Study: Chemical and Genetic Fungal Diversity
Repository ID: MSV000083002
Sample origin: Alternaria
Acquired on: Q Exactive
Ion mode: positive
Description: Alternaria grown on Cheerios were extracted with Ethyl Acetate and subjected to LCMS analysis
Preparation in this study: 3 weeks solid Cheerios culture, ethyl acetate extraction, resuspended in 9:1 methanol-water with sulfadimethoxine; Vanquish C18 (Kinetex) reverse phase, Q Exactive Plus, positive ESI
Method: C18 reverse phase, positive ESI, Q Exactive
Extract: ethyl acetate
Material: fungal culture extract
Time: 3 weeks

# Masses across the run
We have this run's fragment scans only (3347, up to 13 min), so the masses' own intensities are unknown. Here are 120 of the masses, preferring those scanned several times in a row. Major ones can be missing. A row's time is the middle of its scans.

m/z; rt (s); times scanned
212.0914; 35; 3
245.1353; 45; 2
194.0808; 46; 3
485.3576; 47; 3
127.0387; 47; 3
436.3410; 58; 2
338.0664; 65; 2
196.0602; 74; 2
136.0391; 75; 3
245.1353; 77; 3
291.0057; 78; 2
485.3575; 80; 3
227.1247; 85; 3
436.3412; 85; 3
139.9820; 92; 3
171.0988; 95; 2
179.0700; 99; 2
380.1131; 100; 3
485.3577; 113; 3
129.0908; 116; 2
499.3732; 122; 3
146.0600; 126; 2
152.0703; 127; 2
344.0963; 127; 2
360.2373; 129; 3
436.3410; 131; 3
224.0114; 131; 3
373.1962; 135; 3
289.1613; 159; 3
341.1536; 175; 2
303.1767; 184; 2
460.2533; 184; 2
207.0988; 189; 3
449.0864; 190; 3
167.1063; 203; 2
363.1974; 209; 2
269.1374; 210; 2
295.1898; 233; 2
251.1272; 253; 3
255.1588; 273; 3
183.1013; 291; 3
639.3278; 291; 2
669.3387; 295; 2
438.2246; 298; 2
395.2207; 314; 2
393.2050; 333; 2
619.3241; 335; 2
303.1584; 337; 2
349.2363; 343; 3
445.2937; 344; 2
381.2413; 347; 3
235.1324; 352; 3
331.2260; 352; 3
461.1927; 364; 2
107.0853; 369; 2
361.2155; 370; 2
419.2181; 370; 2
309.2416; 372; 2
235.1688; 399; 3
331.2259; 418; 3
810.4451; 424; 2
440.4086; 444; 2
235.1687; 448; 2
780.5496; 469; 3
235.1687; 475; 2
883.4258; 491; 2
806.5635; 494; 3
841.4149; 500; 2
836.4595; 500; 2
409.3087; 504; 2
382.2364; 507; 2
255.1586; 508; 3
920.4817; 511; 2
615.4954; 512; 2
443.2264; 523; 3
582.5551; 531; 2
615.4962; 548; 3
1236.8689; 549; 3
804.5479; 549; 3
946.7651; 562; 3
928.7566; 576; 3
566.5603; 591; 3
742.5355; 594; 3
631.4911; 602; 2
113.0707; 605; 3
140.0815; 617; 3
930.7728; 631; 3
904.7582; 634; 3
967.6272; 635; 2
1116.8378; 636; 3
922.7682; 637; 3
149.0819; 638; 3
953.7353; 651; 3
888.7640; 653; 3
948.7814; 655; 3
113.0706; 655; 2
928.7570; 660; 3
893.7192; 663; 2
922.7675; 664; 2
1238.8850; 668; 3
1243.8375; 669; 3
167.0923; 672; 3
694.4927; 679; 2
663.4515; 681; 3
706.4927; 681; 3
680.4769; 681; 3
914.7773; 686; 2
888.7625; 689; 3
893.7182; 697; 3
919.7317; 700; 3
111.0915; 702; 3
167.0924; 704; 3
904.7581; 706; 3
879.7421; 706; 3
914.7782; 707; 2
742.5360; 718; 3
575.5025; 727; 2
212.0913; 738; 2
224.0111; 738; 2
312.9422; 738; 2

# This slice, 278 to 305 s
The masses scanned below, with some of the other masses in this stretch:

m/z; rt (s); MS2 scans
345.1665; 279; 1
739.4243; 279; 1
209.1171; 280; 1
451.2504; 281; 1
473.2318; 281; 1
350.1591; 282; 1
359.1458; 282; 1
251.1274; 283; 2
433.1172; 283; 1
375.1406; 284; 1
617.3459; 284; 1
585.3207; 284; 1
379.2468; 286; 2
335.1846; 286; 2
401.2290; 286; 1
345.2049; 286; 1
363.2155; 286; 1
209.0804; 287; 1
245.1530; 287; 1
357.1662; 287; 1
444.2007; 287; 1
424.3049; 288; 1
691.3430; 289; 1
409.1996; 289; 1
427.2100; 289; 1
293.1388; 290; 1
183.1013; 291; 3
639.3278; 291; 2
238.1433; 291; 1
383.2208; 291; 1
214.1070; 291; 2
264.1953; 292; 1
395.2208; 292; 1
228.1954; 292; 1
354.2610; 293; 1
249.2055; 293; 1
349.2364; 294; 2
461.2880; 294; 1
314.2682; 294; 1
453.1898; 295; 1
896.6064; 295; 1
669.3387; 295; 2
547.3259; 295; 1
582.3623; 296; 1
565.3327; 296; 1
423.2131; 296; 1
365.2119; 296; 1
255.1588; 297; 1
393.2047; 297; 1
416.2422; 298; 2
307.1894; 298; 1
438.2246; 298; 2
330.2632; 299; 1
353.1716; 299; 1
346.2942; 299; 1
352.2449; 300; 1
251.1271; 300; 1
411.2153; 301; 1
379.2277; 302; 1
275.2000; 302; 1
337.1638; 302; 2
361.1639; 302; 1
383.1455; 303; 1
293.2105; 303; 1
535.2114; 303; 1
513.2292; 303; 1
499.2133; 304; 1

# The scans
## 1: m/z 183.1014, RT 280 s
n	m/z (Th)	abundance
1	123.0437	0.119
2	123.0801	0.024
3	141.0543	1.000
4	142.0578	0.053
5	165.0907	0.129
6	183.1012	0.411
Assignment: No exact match. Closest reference: 2-Methyl-5-(prop-1-en-2-yl)cyclohex-3-enone, C=C(C)C1C=CC(C)C(=O)C1 ([M+H]+ 151.1117), shifted by +31.9898 (+O2). That gives C10H14O3 ([M+H]+). Most simply two more oxygens, position undetermined.
Assigned peaks: 123.0437 C7H7O2+ loss of C3H8O; 123.0801 C8H11O+ loss of C2H4O2; 141.0543 C7H9O3+ loss of C3H6; 165.0907 C10H13O2+ loss of H2O; 183.1012 C10H15O3+ (precursor)

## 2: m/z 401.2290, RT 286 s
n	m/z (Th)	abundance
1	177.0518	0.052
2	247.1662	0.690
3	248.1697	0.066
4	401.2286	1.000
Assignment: Ion C22H34NaO5+, likely [M+Na]+ of C22H34O5; structure open. Likely class: Prenol lipids.
Chance of each structure for C22H34O5 [M+Na]+: Tricycloalternarene 7b, COC1CCC2=C(CC3C(C(C)CCC(O)C(C)(C)O)=CCC3(C)O2)C1=O 0.09; Tricycloalternarene 7a, COC1CCC(=O)C2=C1OC1(C)CC=C(C(C)CCC(O)C(C)(C)O)C1C2 0.07; other 0.84
Assigned peaks: 177.0518 C8H10NaO3+; 247.1662 C14H24NaO2+ loss of C8H10O3; 401.2286 C22H34NaO5+ (precursor)

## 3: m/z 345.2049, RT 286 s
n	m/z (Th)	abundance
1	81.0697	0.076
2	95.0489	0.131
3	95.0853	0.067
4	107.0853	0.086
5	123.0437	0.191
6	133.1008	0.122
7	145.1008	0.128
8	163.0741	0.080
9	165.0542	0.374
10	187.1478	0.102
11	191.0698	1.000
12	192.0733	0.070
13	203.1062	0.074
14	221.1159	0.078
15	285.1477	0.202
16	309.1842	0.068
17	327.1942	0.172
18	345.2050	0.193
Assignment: Best ion formula, uncertain: C21H29O4+.
Assigned peaks: 81.0697 C6H9+; 95.0489 C6H7O+; 95.0853 C7H11+; 107.0853 C8H11+; 123.0437 C7H7O2+; 133.1008 C10H13+; 145.1008 C11H13+; 163.0741 C10H11O2+ loss of C11H18O2; 165.0542 C9H9O3+ loss of C12H20O; 187.1478 C14H19+ loss of C7H10O4; 191.0698 C11H11O3+ loss of C10H18O; 203.1062 C13H15O2+ loss of C8H14O2; 221.1159 C13H17O3+ loss of C8H12O; 285.1477 C18H21O3+ loss of C3H8O; 309.1842 C21H25O2+ loss of 2 H2O; 327.1942 C21H27O3+ loss of H2O; 345.2050 C21H29O4+ (precursor)

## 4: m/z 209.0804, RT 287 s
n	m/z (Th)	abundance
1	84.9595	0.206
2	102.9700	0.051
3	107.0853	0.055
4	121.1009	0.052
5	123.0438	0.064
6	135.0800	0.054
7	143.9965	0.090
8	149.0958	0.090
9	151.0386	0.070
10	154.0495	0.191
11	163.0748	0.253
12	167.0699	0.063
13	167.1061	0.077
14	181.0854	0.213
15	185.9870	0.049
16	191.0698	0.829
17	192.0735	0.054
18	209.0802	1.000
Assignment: Ion C11H13O4+, likely [M+H]+ of C11H12O4; structure open.
Chance of each structure for C11H12O4 [M+H]+: 6-Methoxymellein, COc1cc(O)c2c(c1)CC(C)OC2=O 0.06; Monaschromone, Cc1c(O)cc2c(c1O)C(=O)OC(C)C2 0.04; 2,4-dihydroxy-3-methyl-6-(2-oxopropyl)benzaldehyde, CC(=O)Cc1cc(O)c(C)c(O)c1C=O 0.03; other 0.87
Assigned peaks: 107.0853 C8H11+ loss of C3H2O4; 121.1009 C9H13+ loss of C2O4; 123.0438 C7H7O2+ loss of C4H6O2; 135.0800 C9H11O+ loss of C2H2O3; 151.0386 C8H7O3+ loss of C3H6O; 163.0748 C10H11O2+ loss of CH2O2; 167.0699 C9H11O3+ loss of C2H2O; 181.0854 C10H13O3+ loss of CO; 191.0698 C11H11O3+ loss of H2O; 209.0802 C11H13O4+ (precursor)

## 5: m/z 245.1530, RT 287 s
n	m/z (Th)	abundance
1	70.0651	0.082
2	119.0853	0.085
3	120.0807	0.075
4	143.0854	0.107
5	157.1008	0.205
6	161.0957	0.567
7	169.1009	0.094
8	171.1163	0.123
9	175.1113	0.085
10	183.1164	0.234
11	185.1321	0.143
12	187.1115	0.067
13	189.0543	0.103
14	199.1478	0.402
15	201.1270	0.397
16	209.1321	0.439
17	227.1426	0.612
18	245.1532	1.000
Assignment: Neutral losses: H2O to 227.1426, 2 H2O to 209.1321, CH2O2 to 199.1478, C2H4O2 to 185.1321. Low-mass fragments fit 171.1163 C13H15+, 169.1009 C13H13+, 157.1008 C12H13+, 143.0854 C11H11+, 119.0853 C9H11+, 70.0651 C4H8N+.

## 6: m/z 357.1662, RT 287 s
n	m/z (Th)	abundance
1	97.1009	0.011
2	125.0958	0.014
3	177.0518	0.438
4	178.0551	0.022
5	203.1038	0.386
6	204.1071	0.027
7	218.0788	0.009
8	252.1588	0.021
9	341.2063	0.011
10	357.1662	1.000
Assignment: Ion C19H26NaO5+, likely [M+Na]+ of C19H26O5; structure open.
Assigned peaks: 177.0518 C8H10NaO3+ loss of C11H16O2; 203.1038 C11H16NaO2+ loss of C8H10O3; 357.1662 C19H26NaO5+ (precursor)

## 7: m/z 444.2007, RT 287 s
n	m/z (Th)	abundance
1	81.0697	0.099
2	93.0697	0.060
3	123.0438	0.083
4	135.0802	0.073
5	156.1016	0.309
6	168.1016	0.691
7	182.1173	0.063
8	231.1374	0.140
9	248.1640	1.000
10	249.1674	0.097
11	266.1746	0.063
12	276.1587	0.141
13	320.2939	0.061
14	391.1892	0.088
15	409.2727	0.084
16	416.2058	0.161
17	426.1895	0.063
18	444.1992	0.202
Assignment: Ion formula C24H30NO7+; adduct and structure open.
Assigned peaks: 81.0697 C6H9+; 93.0697 C7H9+; 123.0438 C7H7O2+; 135.0802 C9H11O+; 156.1016 C8H14NO2+; 168.1016 C9H14NO2+; 182.1173 C10H16NO2+; 231.1374 C15H19O2+; 248.1640 C15H22NO2+ loss of C9H8O5; 266.1746 C15H24NO3+ loss of C9H6O4; 276.1587 C16H22NO3+ loss of C8H8O4; 416.2058 C23H30NO6+ loss of CO; 426.1895 C24H28NO6+ loss of H2O; 444.1992 C24H30NO7+ (precursor)

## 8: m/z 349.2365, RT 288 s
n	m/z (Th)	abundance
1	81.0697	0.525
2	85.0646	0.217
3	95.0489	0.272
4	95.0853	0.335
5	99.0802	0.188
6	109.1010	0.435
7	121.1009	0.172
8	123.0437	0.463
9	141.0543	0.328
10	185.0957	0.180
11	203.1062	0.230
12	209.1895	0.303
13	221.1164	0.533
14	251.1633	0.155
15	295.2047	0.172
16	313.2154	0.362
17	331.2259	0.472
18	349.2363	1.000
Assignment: Ion formula C21H33O4+; adduct and structure open. Likely class: Prenol lipids.
Assigned peaks: 81.0697 C6H9+; 85.0646 C5H9O+; 95.0489 C6H7O+; 95.0853 C7H11+; 99.0802 C6H11O+; 109.1010 C8H13+; 121.1009 C9H13+; 123.0437 C7H7O2+; 141.0543 C7H9O3+; 185.0957 C13H13O+; 203.1062 C13H15O2+ loss of C8H18O2; 209.1895 C14H25O+ loss of C7H8O3; 221.1164 C13H17O3+ loss of C8H16O; 251.1633 C15H23O3+ loss of C6H10O; 295.2047 C21H27O+ loss of 3 H2O; 313.2154 C21H29O2+ loss of 2 H2O; 331.2259 C21H31O3+ loss of H2O; 349.2363 C21H33O4+ (precursor)

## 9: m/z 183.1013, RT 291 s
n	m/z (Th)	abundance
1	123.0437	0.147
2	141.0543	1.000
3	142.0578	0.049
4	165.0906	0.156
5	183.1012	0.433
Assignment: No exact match. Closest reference: 2-Methyl-5-(prop-1-en-2-yl)cyclohex-3-enone, C=C(C)C1C=CC(C)C(=O)C1 ([M+H]+ 151.1117), shifted by +31.9898 (+O2). Likely C10H14O3, observed as [M+H]+. Most simply two more oxygens, position undetermined. The link is tentative.
Assigned peaks: 123.0437 C7H7O2+ loss of C3H8O; 141.0543 C7H9O3+ loss of C3H6; 165.0906 C10H13O2+ loss of H2O; 183.1012 C10H15O3+ (precursor)

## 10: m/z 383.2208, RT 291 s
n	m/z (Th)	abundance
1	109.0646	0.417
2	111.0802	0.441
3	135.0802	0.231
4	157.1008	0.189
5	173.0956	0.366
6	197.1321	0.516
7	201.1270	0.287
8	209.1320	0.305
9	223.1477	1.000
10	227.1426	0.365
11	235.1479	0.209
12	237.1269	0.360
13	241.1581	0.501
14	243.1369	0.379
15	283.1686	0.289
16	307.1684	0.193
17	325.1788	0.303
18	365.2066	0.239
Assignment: Ion formula C24H31O4+; adduct and structure open.
Assigned peaks: 109.0646 C7H9O+; 111.0802 C7H11O+; 135.0802 C9H11O+; 157.1008 C12H13+; 173.0956 C12H13O+; 197.1321 C15H17+ loss of C9H14O4; 201.1270 C14H17O+ loss of C10H14O3; 209.1320 C16H17+ loss of C8H14O4; 223.1477 C17H19+ loss of C7H12O4; 227.1426 C16H19O+ loss of C8H12O3; 235.1479 C18H19+ loss of C6H12O4; 237.1269 C17H17O+ loss of C7H14O3; 241.1581 C17H21O+ loss of C7H10O3; 243.1369 C16H19O2+ loss of C8H12O2; 283.1686 C19H23O2+ loss of C5H8O2; 307.1684 C21H23O2+ loss of C3H8O2; 325.1788 C21H25O3+ loss of C3H6O

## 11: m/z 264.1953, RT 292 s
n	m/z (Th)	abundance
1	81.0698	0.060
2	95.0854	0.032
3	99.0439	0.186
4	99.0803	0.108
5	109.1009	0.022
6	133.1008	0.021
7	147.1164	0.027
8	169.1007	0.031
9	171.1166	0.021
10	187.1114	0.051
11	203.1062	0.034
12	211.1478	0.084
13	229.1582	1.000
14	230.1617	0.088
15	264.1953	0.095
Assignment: Ion C16H26NO2+, likely [M+NH4]+ of C16H22O2; structure open.
Assigned peaks: 81.0698 C6H9+ loss of C10H17NO2; 99.0439 C5H7O2+ loss of C11H19N; 99.0803 C6H11O+ loss of C10H15NO; 187.1114 C13H15O+; 211.1478 C16H19+ loss of 2 H2O + NH3; 229.1582 C16H21O+ loss of H2O + NH3; 264.1953 C16H26NO2+ (precursor)

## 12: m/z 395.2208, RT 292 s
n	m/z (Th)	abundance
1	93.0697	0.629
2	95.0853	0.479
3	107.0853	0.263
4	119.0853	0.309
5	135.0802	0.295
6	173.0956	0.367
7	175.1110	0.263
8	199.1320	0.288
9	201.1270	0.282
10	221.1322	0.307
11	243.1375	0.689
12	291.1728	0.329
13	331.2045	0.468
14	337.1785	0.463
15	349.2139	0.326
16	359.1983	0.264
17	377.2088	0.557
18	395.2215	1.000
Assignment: Ion formula C25H31O4+; adduct and structure open.
Assigned peaks: 93.0697 C7H9+; 95.0853 C7H11+; 107.0853 C8H11+; 119.0853 C9H11+; 135.0802 C9H11O+; 173.0956 C12H13O+; 175.1110 C12H15O+; 199.1320 C11H19O3+ loss of C14H12O; 201.1270 C14H17O+ loss of C11H14O3; 221.1322 C17H17+ loss of C8H14O4; 243.1375 C16H19O2+ loss of C9H12O2; 291.1728 C21H23O+ loss of C4H8O3; 331.2045 C24H27O+ loss of CH2O2 + H2O; 337.1785 C22H25O3+ loss of C3H6O; 395.2215 C25H31O4+ (precursor)

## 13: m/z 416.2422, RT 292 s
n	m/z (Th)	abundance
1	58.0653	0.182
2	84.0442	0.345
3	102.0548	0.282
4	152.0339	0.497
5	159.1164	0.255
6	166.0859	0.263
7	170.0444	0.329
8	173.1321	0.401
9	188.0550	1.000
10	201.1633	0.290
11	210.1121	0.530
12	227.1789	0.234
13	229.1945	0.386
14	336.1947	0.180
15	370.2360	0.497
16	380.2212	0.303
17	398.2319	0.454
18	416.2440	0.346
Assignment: Ion C24H34NO5+, likely [M+H]+ of C24H33NO5; structure open.
Assigned peaks: 58.0653 C3H8N+; 84.0442 C4H6NO+; 102.0548 C4H8NO2+; 152.0339 C7H6NO3+; 159.1164 C12H15+; 166.0859 C9H12NO2+; 170.0444 C7H8NO4+; 173.1321 C13H17+; 188.0550 C7H10NO5+; 201.1633 C15H21+; 210.1121 C11H16NO3+; 227.1789 C17H23+ loss of C7H11NO5; 229.1945 C17H25+ loss of C7H9NO5; 336.1947 C22H26NO2+; 370.2360 C23H32NO3+ loss of CH2O2; 380.2212 C24H30NO3+ loss of 2 H2O; 398.2319 C24H32NO4+ loss of H2O; 416.2440 C24H34NO5+ (precursor)

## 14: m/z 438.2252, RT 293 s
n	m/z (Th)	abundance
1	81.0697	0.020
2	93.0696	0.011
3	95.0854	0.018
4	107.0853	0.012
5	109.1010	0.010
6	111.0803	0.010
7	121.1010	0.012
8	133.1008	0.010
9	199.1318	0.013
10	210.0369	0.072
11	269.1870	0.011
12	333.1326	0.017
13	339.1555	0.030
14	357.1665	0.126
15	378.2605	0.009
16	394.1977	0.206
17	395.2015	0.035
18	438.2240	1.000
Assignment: Elutes with scan 13, and the two masses fit one molecule, C24H33NO5, as [M+H]+ there and [M+Na]+ here. The ion is then C24H33NNaO5+.
Assigned peaks: 81.0697 C6H9+; 93.0696 C7H9+; 95.0854 C7H11+; 107.0853 C8H11+; 109.1010 C8H13+; 111.0803 C7H11O+; 121.1010 C9H13+; 133.1008 C10H13+; 199.1318 C11H19O3+; 210.0369 C7H9NNaO5+; 269.1870 C17H26NaO+ loss of C7H7NO4; 339.1555 C19H24NaO4+ loss of C5H9NO; 357.1665 C19H26NaO5+ loss of C5H7N; 394.1977 C22H29NNaO4+ loss of C2H4O; 438.2240 C24H33NNaO5+ (precursor)

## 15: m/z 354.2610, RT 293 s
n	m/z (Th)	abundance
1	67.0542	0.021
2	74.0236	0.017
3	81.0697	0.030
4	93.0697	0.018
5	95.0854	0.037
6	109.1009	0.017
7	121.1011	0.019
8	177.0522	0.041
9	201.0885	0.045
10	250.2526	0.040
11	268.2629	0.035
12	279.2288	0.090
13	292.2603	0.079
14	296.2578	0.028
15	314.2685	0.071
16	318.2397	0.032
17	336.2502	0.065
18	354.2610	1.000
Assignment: Ion C18H37NNaO4+, likely [M+Na]+ of C18H37NO4; structure open.
Chance of each structure for C18H37NO4 [M+Na]+: Simplifungin, CCCCCCC(O)CCCCCCCCC(O)C(N)C(=O)O 0.13; other 0.87
Assigned peaks: 67.0542 C5H7+; 74.0236 C2H4NO2+; 81.0697 C6H9+; 93.0697 C7H9+; 95.0854 C7H11+; 109.1009 C8H13+; 121.1011 C9H13+; 250.2526 C17H32N+; 268.2629 C17H34NO+ loss of CH3NaO3; 279.2288 C16H32NaO2+ loss of C2H5NO2; 292.2603 C17H35NNaO+ loss of CH2O3; 296.2578 C18H34NO2+; 314.2685 C18H36NO3+ loss of HNaO; 336.2502 C18H35NNaO3+ loss of H2O; 354.2610 C18H37NNaO4+ (precursor)

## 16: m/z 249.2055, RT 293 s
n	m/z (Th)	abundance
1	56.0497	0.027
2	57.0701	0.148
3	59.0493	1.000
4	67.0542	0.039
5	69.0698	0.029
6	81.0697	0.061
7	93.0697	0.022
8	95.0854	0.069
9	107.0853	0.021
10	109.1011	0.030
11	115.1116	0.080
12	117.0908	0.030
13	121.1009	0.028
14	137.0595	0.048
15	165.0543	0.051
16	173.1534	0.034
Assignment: Ion C13H29O4+, likely [M+H]+ of C13H28O4; structure open. Likely class: Organooxygen compounds.
Chance of each structure for C13H28O4 [M+H]+: 2-[2-(2-butoxypropoxy)propoxy]propan-1-ol, CCCCOC(C)COC(C)COC(C)CO 0.06; 3-[3-(3-butoxypropoxy)propoxy]propan-1-ol, CCCCOCCCOCCCOCCCO 0.06; other 0.88
Assigned peaks: 57.0701 C4H9+ loss of C9H20O4; 59.0493 C3H7O+ loss of C10H22O3; 81.0697 C6H9+; 95.0854 C7H11+; 115.1116 C7H15O+ loss of C6H14O3

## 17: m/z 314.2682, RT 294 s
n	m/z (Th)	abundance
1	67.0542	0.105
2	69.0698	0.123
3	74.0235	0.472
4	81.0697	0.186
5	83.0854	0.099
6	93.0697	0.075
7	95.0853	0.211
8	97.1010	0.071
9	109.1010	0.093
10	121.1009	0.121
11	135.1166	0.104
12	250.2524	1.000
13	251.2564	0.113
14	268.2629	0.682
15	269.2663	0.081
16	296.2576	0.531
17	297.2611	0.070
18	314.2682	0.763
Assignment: Appears at about the same time as scan 15, and together they fit one molecule, C18H37NO4, as [M+Na]+ there and [M+H-H2O]+ here. So this ion is probably C18H36NO3+.
Assigned peaks: 67.0542 C5H7+; 69.0698 C5H9+; 74.0235 C2H4NO2+; 81.0697 C6H9+; 83.0854 C6H11+; 93.0697 C7H9+; 95.0853 C7H11+; 97.1010 C7H13+; 109.1010 C8H13+; 121.1009 C9H13+; 135.1166 C10H15+; 250.2524 C17H32N+ loss of CH2O2 + H2O; 268.2629 C17H34NO+ loss of CH2O2; 296.2576 C18H34NO2+ loss of H2O; 314.2682 C18H36NO3+ (precursor)

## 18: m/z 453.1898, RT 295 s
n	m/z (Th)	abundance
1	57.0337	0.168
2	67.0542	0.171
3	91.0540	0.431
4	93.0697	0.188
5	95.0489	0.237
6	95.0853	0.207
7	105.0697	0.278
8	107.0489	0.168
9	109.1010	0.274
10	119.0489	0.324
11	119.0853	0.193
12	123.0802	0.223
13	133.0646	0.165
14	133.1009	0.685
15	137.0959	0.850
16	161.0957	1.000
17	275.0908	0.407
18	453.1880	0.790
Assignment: Ion formula C26H29O7+; adduct and structure open.
Assigned peaks: 57.0337 C3H5O+; 67.0542 C5H7+; 91.0540 C7H7+; 93.0697 C7H9+; 95.0489 C6H7O+; 95.0853 C7H11+; 105.0697 C8H9+; 107.0489 C7H7O+; 109.1010 C8H13+; 119.0489 C8H7O+; 119.0853 C9H11+; 123.0802 C8H11O+; 133.0646 C9H9O+; 133.1009 C10H13+; 137.0959 C9H13O+; 161.0957 C11H13O+; 275.0908 C15H15O5+ loss of C11H14O2; 453.1880 C26H29O7+ (precursor)

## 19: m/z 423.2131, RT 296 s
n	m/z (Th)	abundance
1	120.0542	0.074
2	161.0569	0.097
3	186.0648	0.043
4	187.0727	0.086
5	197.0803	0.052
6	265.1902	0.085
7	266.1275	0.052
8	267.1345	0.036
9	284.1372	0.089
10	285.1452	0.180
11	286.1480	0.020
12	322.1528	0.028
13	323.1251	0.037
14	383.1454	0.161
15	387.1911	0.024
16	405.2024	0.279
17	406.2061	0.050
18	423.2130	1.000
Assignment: Neutral losses: H2O to 405.2024.

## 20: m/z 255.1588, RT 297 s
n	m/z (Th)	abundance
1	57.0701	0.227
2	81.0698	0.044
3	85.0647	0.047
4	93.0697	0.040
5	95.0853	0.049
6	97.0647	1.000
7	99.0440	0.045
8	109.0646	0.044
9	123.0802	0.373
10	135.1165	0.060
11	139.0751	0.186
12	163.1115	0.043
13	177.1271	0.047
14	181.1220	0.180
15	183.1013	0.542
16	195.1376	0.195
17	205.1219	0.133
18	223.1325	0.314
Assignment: Best ion formula, uncertain: C14H23O4+.
Assigned peaks: 57.0701 C4H9+ loss of C10H14O4; 81.0698 C6H9+ loss of C8H14O4; 85.0647 C5H9O+ loss of C9H14O3; 95.0853 C7H11+ loss of C7H12O4; 97.0647 C6H9O+ loss of C8H14O3; 99.0440 C5H7O2+ loss of C9H16O2; 109.0646 C7H9O+ loss of C7H14O3; 123.0802 C8H11O+ loss of C6H12O3; 135.1165 C10H15+ loss of C4H8O4; 139.0751 C8H11O2+ loss of C6H12O2; 163.1115 C11H15O+ loss of C3H8O3; 177.1271 C12H17O+ loss of C2H6O3; 181.1220 C11H17O2+ loss of C3H6O2; 183.1013 C10H15O3+ loss of C4H8O; 195.1376 C12H19O2+ loss of C2H4O2; 205.1219 C13H17O2+; 223.1325 C13H19O3+ loss of CH4O

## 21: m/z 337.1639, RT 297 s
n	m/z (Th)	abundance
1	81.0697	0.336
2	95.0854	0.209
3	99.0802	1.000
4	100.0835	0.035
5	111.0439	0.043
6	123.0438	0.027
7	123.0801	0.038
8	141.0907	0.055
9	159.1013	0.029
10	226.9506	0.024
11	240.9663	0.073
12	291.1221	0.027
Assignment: Ion C18H25O6+, likely [M+H]+ of C18H24O6; structure open. Likely class: Organooxygen compounds.
Chance of each structure for C18H24O6 [M+H]+: CCOC(=O)Cc1cc(O)cc(O)c1C(=O)CC1CCCC(C)O1 (in silico) 0.19; other 0.81
Assigned peaks: 81.0697 C6H9+; 95.0854 C7H11+; 99.0802 C6H11O+; 111.0439 C6H7O2+; 141.0907 C8H13O2+ loss of C10H12O4

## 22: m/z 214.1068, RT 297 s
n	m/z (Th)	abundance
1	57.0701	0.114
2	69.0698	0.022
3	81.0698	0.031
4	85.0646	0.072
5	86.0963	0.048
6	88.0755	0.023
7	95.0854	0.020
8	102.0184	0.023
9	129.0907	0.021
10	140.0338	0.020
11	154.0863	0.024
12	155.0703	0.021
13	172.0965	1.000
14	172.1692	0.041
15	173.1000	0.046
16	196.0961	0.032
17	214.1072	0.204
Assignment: Ion formula C10H16NO4+; adduct and structure open.
Assigned peaks: 57.0701 C4H9+ loss of C6H7NO4; 85.0646 C5H9O+ loss of C5H7NO3; 86.0963 C5H12N+ loss of C5H4O4; 172.0965 C8H14NO3+ loss of C2H2O; 214.1072 C10H16NO4+ (precursor)

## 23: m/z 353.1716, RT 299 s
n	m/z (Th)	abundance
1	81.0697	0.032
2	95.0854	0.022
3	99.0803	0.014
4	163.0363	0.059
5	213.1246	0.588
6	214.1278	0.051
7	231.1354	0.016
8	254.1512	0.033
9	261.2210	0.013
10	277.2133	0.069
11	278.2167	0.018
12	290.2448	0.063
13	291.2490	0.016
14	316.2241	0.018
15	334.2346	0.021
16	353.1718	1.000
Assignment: Ion C20H26NaO4+, likely [M+Na]+ of C20H26O4; structure open.
Assigned peaks: 81.0697 C6H9+; 163.0363 C7H8NaO3+ loss of C13H18O; 213.1246 C13H18NaO+ loss of C7H8O3; 353.1718 C20H26NaO4+ (precursor)

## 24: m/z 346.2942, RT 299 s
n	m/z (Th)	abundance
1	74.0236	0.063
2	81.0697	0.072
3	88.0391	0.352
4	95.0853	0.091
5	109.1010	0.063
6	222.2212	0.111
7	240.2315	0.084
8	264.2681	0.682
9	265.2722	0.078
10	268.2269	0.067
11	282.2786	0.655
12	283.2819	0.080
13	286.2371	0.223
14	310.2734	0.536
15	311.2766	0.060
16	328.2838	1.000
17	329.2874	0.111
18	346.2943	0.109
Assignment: Ion C19H40NO4+, likely [M+H]+ of C19H39NO4; structure open.
Assigned peaks: 74.0236 C2H4NO2+; 81.0697 C6H9+; 88.0391 C3H6NO2+; 95.0853 C7H11+; 109.1010 C8H13+; 240.2315 C15H30NO+ loss of C4H10O3; 264.2681 C18H34N+; 268.2269 C16H30NO2+; 282.2786 C18H36NO+ loss of CH2O2 + H2O; 286.2371 C16H32NO3+ loss of C3H8O; 310.2734 C19H36NO2+ loss of 2 H2O; 328.2838 C19H38NO3+ loss of H2O; 346.2943 C19H40NO4+ (precursor)

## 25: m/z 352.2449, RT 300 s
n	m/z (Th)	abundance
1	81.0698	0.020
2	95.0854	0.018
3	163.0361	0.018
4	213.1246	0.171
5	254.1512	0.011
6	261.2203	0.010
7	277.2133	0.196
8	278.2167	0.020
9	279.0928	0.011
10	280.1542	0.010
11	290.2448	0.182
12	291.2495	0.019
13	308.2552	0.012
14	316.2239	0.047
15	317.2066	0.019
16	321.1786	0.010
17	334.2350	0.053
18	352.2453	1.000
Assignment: Ion C18H35NNaO4+, likely [M+Na]+ of C18H35NO4; structure open.
Assigned peaks: 81.0698 C6H9+; 95.0854 C7H11+; 261.2203 C18H29O+; 277.2133 C16H30NaO2+ loss of C2H5NO2; 290.2448 C17H33NNaO+ loss of CH2O3; 308.2552 C17H35NNaO2+ loss of CO2; 334.2350 C18H33NNaO3+ loss of H2O; 352.2453 C18H35NNaO4+ (precursor)

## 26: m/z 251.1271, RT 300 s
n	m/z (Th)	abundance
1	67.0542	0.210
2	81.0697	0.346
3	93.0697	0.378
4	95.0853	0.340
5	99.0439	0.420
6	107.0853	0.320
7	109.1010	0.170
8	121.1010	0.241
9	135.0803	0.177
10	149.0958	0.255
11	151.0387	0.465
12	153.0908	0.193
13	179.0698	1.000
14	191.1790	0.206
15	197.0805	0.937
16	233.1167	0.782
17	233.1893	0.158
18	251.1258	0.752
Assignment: Ion C14H19O4+, likely [M+H]+ of C14H18O4; structure open.
Assigned peaks: 67.0542 C5H7+ loss of C9H12O4; 81.0697 C6H9+ loss of C8H10O4; 93.0697 C7H9+ loss of C7H10O4; 95.0853 C7H11+ loss of C7H8O4; 99.0439 C5H7O2+ loss of C9H12O2; 107.0853 C8H11+ loss of C6H8O4; 109.1010 C8H13+ loss of C6H6O4; 121.1010 C9H13+ loss of C5H6O4; 135.0803 C9H11O+ loss of C5H8O3; 149.0958 C10H13O+ loss of C4H6O3; 151.0387 C8H7O3+ loss of C6H12O; 153.0908 C9H13O2+ loss of C5H6O2; 179.0698 C10H11O3+ loss of C4H8O; 197.0805 C10H13O4+ loss of C4H6; 233.1167 C14H17O3+ loss of H2O; 251.1258 C14H19O4+ (precursor)

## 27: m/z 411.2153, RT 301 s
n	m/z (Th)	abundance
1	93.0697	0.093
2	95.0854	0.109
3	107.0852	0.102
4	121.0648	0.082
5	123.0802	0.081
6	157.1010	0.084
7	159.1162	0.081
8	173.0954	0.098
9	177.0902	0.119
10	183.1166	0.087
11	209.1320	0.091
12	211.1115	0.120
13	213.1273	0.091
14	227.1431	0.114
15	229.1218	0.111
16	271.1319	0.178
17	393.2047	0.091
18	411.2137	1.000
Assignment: Ion formula C25H31O5+; adduct and structure open.
Assigned peaks: 93.0697 C7H9+; 95.0854 C7H11+; 107.0852 C8H11+; 121.0648 C8H9O+; 123.0802 C8H11O+; 157.1010 C12H13+; 159.1162 C12H15+; 173.0954 C12H13O+; 177.0902 C11H13O2+; 183.1166 C14H15+; 209.1320 C16H17+; 211.1115 C15H15O+; 213.1273 C15H17O+ loss of C10H14O4; 227.1431 C16H19O+ loss of C9H12O4; 229.1218 C15H17O2+ loss of C10H14O3; 271.1319 C17H19O3+ loss of C8H12O2; 393.2047 C25H29O4+ loss of H2O; 411.2137 C25H31O5+ (precursor)

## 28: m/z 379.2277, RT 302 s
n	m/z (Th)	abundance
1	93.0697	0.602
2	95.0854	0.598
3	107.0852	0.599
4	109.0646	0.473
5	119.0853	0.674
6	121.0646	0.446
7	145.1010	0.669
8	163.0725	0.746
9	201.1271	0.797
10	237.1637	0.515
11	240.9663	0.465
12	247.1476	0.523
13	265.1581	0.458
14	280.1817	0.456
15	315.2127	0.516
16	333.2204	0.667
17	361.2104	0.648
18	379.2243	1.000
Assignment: Best ion formula, uncertain: C25H31O3+.
Assigned peaks: 93.0697 C7H9+; 95.0854 C7H11+; 107.0852 C8H11+; 109.0646 C7H9O+; 119.0853 C9H11+; 121.0646 C8H9O+; 145.1010 C11H13+; 201.1271 C14H17O+ loss of C11H14O2; 237.1637 C18H21+ loss of C7H10O3; 247.1476 C19H19+ loss of C6H12O3; 265.1581 C19H21O+ loss of C6H10O2; 280.1817 C20H24O+•; 333.2204 C24H29O+ loss of CH2O2; 379.2243 C25H31O3+ (precursor)

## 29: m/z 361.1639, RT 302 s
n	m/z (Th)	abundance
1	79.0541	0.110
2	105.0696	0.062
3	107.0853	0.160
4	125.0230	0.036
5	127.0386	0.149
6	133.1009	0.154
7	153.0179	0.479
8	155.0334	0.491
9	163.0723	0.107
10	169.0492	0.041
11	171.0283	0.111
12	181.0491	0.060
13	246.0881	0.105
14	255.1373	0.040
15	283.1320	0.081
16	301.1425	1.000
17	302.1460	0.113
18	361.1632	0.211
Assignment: Ion C20H25O6+, likely [M+H]+ of C20H24O6; structure open.
Assigned peaks: 79.0541 C6H7+; 105.0696 C8H9+; 107.0853 C8H11+; 127.0386 C6H7O3+; 133.1009 C10H13+; 153.0179 C7H5O4+; 155.0334 C7H7O4+; 169.0492 C8H9O4+ loss of C12H16O2; 171.0283 C7H7O5+ loss of C13H18O; 181.0491 C9H9O4+ loss of C11H16O2; 246.0881 C14H14O4+•; 255.1373 C17H19O2+ loss of C3H6O4; 283.1320 C18H19O3+ loss of C2H6O3; 301.1425 C18H21O4+ loss of C2H4O2; 361.1632 C20H25O6+ (precursor)

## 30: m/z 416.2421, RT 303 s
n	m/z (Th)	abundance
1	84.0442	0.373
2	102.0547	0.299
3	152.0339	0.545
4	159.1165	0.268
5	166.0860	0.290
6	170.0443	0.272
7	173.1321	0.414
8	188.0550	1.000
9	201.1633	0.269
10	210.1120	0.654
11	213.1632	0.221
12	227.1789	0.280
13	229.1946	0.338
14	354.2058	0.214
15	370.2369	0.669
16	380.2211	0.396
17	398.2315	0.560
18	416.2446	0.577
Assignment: Ion C24H34NO5+, likely [M+H]+ of C24H33NO5; structure open.
Assigned peaks: 84.0442 C4H6NO+; 102.0547 C4H8NO2+; 152.0339 C7H6NO3+; 159.1165 C12H15+; 166.0860 C9H12NO2+; 170.0443 C7H8NO4+; 173.1321 C13H17+; 188.0550 C7H10NO5+; 201.1633 C15H21+; 210.1120 C11H16NO3+; 213.1632 C16H21+; 227.1789 C17H23+ loss of C7H11NO5; 229.1946 C17H25+ loss of C7H9NO5; 354.2058 C22H28NO3+ loss of C2H6O2; 370.2369 C23H32NO3+ loss of CH2O2; 380.2211 C24H30NO3+ loss of 2 H2O; 398.2315 C24H32NO4+ loss of H2O; 416.2446 C24H34NO5+ (precursor)

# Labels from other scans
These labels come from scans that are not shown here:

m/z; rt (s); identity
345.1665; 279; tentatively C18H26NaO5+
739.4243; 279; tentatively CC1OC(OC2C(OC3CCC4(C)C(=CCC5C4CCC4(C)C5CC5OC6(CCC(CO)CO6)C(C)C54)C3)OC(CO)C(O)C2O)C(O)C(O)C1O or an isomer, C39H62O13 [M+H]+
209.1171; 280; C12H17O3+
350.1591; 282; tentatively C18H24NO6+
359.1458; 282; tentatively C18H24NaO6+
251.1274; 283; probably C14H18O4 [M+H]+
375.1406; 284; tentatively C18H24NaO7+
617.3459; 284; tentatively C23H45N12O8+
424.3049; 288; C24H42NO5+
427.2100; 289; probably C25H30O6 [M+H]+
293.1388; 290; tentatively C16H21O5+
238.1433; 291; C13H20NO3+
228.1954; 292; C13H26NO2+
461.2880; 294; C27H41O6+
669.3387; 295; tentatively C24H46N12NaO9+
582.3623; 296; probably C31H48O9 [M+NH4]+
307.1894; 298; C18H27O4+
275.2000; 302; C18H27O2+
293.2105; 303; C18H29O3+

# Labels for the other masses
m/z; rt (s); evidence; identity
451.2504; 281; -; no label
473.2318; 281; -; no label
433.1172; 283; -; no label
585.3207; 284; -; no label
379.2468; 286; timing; probably [M+H]+ of the molecule that gives 401.2290 (C22H34O5)
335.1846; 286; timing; probably [M+H]+ of the molecule that gives 357.1662 (C19H26O5)
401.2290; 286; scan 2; probably C22H34O5 [M+Na]+
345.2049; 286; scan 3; tentatively C21H29O4+
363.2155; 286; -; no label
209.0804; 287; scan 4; probably C11H12O4 [M+H]+
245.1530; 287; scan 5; no label
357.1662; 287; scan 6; probably C19H26O5 [M+Na]+
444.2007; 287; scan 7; C24H30NO7+
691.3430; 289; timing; probably [2M+Na]+ of the molecule that gives 357.1662 (C19H26O5)
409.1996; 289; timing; probably [M+H-H2O]+ of the molecule that gives 427.2100 (C25H30O6)
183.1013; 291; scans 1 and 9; probably C10H14O3 [M+H]+
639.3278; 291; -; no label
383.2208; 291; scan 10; C24H31O4+
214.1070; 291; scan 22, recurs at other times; C10H16NO4+ (perhaps background, or a peak's tail)
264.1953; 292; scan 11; probably C16H22O2 [M+NH4]+
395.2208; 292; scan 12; C25H31O4+
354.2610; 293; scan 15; probably C18H37NO4 [M+Na]+
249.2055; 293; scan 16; probably C13H28O4 [M+H]+
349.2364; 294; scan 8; C21H33O4+
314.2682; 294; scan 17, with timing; probably [M+H-H2O]+ of the molecule that gives 354.2610 (C18H37NO4)
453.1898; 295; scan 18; C26H29O7+
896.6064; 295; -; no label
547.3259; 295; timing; probably [M+H-H2O]+ of the molecule that gives 582.3623 (C31H48O9)
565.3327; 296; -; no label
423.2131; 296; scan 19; no label
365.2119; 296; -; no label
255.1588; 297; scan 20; tentatively C14H23O4+
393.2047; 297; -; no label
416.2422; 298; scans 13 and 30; probably C24H33NO5 [M+H]+
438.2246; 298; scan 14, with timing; probably [M+Na]+ of the molecule that gives 416.2422 (C24H33NO5)
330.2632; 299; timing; probably [M+H]+ of the molecule that gives 352.2449 (C18H35NO4)
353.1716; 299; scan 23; probably C20H26O4 [M+Na]+
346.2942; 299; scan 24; probably C19H39NO4 [M+H]+
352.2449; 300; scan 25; probably C18H35NO4 [M+Na]+
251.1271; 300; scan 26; probably C14H18O4 [M+H]+
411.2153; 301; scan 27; C25H31O5+
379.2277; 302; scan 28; tentatively C25H31O3+
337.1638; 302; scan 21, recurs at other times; probably C18H24O6 [M+H]+ (perhaps background, or a peak's tail)
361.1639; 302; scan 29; probably C20H24O6 [M+H]+
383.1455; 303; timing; probably [M+Na]+ of the molecule that gives 361.1639 (C20H24O6)
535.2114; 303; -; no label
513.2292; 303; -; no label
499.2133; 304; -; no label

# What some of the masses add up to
- At 286 s, 2 masses probably come from one molecule, C22H34O5: 401.2290 [M+Na]+ and 379.2468 [M+H]+.
- At 287 s, 3 masses probably come from one molecule, C19H26O5: 357.1662 [M+Na]+, 335.1846 [M+H]+ and 691.3430 [2M+Na]+.
- At 289 s, 2 masses probably come from one molecule, C25H30O6: 427.2100 [M+H]+ and 409.1996 [M+H-H2O]+.
- At 293 s, 2 masses probably come from one molecule, C18H37NO4: 354.2610 [M+Na]+ and 314.2682 [M+H-H2O]+.
- At 296 s, 2 masses probably come from one molecule, C31H48O9: 582.3623 [M+NH4]+ and 547.3259 [M+H-H2O]+.
- At 298 s, 2 masses probably come from one molecule, C24H33NO5: 416.2422 [M+H]+ and 438.2246 [M+Na]+.
- At 300 s, 2 masses probably come from one molecule, C18H35NO4: 352.2449 [M+Na]+ and 330.2632 [M+H]+.
- At 302 s, 2 masses probably come from one molecule, C20H24O6: 361.1639 [M+H]+ and 383.1455 [M+Na]+.